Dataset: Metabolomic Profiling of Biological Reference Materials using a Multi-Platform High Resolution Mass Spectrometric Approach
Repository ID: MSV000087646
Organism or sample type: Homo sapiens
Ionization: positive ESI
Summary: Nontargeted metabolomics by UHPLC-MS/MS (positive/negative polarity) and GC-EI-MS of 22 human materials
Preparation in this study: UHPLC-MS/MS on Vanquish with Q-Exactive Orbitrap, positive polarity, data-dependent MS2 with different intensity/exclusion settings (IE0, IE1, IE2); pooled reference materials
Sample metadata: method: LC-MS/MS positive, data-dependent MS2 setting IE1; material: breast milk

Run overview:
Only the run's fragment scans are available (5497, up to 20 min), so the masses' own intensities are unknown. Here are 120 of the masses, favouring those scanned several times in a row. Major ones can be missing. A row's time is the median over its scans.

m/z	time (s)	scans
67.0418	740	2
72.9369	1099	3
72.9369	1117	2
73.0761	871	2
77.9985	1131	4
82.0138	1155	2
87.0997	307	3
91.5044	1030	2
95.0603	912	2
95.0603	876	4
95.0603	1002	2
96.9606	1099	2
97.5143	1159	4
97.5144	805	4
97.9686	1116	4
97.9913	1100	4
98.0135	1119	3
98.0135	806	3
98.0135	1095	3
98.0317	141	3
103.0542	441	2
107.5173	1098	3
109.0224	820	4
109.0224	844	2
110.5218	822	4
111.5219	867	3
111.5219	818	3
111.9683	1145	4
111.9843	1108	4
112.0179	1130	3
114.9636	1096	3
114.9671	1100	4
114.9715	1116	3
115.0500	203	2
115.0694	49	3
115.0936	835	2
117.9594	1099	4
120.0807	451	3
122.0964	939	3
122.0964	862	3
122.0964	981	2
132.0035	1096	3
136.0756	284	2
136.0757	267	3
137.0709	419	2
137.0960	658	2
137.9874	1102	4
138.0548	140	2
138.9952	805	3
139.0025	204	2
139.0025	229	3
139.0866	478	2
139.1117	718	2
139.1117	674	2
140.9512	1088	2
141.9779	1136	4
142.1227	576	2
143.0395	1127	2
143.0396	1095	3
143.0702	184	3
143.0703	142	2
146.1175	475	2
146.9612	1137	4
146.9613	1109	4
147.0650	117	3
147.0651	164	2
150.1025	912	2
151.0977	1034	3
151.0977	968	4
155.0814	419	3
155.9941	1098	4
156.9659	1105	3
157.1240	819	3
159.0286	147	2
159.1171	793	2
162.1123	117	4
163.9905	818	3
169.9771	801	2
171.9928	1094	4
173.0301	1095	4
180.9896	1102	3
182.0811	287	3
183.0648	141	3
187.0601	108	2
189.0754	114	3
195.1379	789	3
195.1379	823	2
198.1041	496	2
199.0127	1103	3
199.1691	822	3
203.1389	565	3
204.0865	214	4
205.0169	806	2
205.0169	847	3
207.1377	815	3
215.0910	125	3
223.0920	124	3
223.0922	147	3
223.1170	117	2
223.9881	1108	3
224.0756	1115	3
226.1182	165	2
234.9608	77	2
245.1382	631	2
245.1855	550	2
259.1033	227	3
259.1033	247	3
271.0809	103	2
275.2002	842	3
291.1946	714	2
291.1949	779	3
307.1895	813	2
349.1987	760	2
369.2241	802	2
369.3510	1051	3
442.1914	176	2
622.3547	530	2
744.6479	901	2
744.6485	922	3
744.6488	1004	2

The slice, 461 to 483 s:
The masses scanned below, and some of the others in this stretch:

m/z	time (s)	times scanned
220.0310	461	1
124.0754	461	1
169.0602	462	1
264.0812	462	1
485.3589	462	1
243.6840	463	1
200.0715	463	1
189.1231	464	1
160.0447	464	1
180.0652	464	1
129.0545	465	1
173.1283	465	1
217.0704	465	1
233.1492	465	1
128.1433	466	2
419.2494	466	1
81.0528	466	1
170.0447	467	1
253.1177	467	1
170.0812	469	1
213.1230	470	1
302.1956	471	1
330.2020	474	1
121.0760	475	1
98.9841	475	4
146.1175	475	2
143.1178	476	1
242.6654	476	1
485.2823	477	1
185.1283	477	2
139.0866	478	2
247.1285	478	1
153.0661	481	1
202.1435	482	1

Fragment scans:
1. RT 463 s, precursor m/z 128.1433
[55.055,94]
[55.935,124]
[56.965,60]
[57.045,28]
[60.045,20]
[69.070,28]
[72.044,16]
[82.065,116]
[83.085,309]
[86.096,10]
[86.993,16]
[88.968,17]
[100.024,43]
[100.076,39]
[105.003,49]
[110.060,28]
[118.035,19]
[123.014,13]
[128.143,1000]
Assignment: Assigned product ions: 83.085 C6H11+, 69.070 C5H9+, 55.055 C4H7+. Ion formula C8H18N+; adduct and structure open.

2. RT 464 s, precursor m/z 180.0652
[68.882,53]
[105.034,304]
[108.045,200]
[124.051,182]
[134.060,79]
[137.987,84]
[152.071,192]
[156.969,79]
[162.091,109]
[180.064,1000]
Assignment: Fragments: 152.071 C8H10NO2+, 134.060 C8H8NO+, 108.045 C6H6NO+, 105.034 C7H5O+. Tentatively Hippuric acid, O=C(O)CNC(=O)c1ccccc1 (C9H9NO3, [M+H]+). (p = 0.53).
Ranked candidates for C9H9NO3 [M+H]+:
Hippuric acid, O=C(O)CNC(=O)c1ccccc1: 0.53
6-hydroxy-3-methyl-3,4-dihydro-1,4-benzoxazin-2-one, CC1Nc2cc(O)ccc2OC1=O: 0.13
8-hydroxy-3-methyl-3,4-dihydro-1,4-benzoxazin-2-one, CC1Nc2cccc(O)c2OC1=O: 0.06
none of these: 0.28

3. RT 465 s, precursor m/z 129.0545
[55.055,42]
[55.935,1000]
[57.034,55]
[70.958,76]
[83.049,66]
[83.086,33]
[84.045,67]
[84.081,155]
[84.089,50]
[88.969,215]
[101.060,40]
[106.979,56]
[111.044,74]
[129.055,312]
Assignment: By mass alone: 111.044 C6H7O2+, 84.045 C4H6NO+, 83.049 C5H7O+, 57.034 C3H5O+.

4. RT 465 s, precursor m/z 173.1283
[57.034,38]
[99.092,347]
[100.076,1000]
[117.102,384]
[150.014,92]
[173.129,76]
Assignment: Fragment formulas: 117.102 C5H13N2O+, 100.076 C5H10NO+. Tentatively N-[2-(propanoylamino)ethyl]propanamide, CCC(=O)NCCNC(=O)CC (C8H16N2O2, [M+H]+). (p = 0.52). Likely class: Carboxylic acids and derivatives.
Ranked candidates for C8H16N2O2 [M+H]+:
N-[2-(propanoylamino)ethyl]propanamide, CCC(=O)NCCNC(=O)CC: 0.52
none of these: 0.48

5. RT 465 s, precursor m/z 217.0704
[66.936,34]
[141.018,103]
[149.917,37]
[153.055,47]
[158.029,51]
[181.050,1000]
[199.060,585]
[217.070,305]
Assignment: Peaks explained: 199.060 C9H11O5+, 181.050 C9H9O4+, 153.055 C8H9O3+, 141.018 C6H5O4+. Ion C9H13O6+, likely [M+H]+ of C9H12O6; structure open. (p = 0.88)

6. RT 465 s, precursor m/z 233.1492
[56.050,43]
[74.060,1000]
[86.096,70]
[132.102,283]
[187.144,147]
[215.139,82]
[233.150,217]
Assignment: Assigned product ions: 187.144 C9H19N2O2+, 132.102 C6H14NO2+, 74.060 C3H8NO+. Ion C10H21N2O4+, likely [M+H]+ of C10H20N2O4; structure open. (p = 0.99)

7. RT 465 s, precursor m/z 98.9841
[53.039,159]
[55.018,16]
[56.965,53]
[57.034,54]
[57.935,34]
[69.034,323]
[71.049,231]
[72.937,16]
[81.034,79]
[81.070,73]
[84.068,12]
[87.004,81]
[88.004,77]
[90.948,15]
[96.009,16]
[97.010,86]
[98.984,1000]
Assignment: No confident match or formula.

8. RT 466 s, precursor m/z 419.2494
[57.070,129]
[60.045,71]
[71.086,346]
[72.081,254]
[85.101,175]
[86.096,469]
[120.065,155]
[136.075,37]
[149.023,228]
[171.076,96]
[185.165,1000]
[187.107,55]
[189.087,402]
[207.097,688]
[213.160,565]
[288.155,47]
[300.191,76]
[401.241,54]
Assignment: Peaks explained: 213.160 C11H21N2O2+, 207.097 C7H15N2O5+, 189.087 C7H13N2O4+, 185.165 C10H21N2O+, 86.096 C5H12N+, 71.086 C5H11+. Ion C18H35N4O7+, likely [M+H]+ of C18H34N4O7; structure open. (p = 0.82). Likely class: Polypeptides.
Ranked candidates for C18H34N4O7 [M+H]+:
CC(C)CC(N)C(=O)NC(C(=O)NC(CO)C(=O)NC(C(=O)O)C(C)O)C(C)C (in silico): 0.05
CCC(C)C(N)C(=O)NC(C(=O)NC(CO)C(=O)NC(C(=O)O)C(C)O)C(C)C (in silico): 0.03
CC(C)CC(N)C(=O)NC(C(=O)NC(C(=O)NC(CO)C(=O)O)C(C)O)C(C)C (in silico): 0.03
none of these: 0.89

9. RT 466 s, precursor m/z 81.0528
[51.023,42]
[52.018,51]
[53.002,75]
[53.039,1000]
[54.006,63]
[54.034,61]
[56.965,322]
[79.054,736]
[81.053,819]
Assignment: Not annotated.

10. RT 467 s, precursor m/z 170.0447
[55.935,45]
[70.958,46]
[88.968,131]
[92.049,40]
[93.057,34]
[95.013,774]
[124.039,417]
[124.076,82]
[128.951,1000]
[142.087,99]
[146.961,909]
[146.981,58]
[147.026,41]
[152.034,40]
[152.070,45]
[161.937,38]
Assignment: Assigned product ions: 124.039 C6H6NO2+, 95.013 C5H3O2+. Ion formula C7H8NO4+; adduct and structure open.

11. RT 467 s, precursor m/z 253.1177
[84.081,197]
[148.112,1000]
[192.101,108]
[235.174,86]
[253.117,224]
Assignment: Ion formula C12H17N2O4+; adduct and structure open. This scan alone may not settle the call. (p = 0.93).
Ranked candidates for C12H16N2O4 [M+H]+:
3-ethyl-2,5-pyrazinedipropanoic acid, CCc1nc(CCC(=O)O)cnc1CCC(=O)O: 0.10
Ser-phe, NC(CO)C(=O)NC(Cc1ccccc1)C(=O)O: 0.03
none of these: 0.87

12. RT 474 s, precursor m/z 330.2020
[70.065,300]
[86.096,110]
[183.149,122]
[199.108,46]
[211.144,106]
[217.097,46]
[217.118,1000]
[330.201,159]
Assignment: Ion C15H28N3O5+, likely [M+H]+ of C15H27N3O5; structure open. (p = 0.96)

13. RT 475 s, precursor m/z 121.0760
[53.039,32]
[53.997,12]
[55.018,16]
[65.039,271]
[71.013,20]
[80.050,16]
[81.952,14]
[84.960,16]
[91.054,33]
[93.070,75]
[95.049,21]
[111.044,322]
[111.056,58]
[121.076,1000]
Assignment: Assigned ions: 80.050 C5H6N+, 65.039 C5H5+, 53.039 C4H5+. Ion formula C7H9N2+; adduct and structure open.

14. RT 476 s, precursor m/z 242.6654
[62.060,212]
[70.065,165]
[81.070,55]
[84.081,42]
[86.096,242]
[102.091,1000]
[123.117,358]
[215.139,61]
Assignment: Not annotated.

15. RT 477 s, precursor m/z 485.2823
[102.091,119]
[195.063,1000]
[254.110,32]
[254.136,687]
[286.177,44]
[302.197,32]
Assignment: Peaks explained: 254.136 C11H21NNaO4+, 195.063 C8H12NaO4+, 102.091 C5H12NO+. Ion formula C22H42N2NaO8+; adduct and structure open. (p = 0.97)

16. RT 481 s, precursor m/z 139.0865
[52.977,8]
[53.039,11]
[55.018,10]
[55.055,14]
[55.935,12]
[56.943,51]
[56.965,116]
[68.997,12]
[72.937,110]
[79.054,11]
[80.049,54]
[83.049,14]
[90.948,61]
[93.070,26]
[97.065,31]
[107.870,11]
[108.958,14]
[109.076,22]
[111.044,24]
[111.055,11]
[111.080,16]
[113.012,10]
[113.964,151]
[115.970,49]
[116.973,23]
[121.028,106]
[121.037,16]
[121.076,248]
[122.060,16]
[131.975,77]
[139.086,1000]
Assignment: Ion formula C7H11N2O+; adduct and structure open. This scan alone may not settle the call.

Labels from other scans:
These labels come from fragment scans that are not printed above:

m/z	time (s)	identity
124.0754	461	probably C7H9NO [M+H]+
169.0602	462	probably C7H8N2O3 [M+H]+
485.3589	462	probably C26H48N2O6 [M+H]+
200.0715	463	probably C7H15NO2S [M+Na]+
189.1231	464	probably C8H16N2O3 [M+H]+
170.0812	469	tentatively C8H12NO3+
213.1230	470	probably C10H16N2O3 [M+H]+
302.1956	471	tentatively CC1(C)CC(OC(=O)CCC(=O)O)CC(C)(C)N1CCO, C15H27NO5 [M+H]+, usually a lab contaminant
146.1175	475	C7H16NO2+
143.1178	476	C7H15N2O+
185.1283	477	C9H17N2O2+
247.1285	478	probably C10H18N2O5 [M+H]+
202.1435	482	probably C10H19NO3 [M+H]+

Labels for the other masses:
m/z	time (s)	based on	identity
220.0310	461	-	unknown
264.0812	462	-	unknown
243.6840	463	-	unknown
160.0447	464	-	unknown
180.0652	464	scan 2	tentatively Hippuric acid, C9H9NO3 [M+H]+
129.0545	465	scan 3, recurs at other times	unknown (perhaps background, or a peak's tail)
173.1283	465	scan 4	tentatively N-[2-(propanoylamino)ethyl]propanamide, C8H16N2O2 [M+H]+, usually a lab contaminant
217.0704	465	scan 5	probably C9H12O6 [M+H]+
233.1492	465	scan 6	probably C10H20N2O4 [M+H]+
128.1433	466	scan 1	probably C8H18N+
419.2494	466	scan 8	probably C18H34N4O7 [M+H]+
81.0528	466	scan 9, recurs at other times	unknown (perhaps background, or a peak's tail)
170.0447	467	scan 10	probably C7H8NO4+
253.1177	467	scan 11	probably C12H17N2O4+
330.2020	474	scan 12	probably C15H27N3O5 [M+H]+
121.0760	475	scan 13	probably C7H9N2+
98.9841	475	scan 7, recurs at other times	unknown (perhaps background, or a peak's tail)
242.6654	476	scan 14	unknown
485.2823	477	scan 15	C22H42N2NaO8+
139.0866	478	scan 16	probably C7H11N2O+
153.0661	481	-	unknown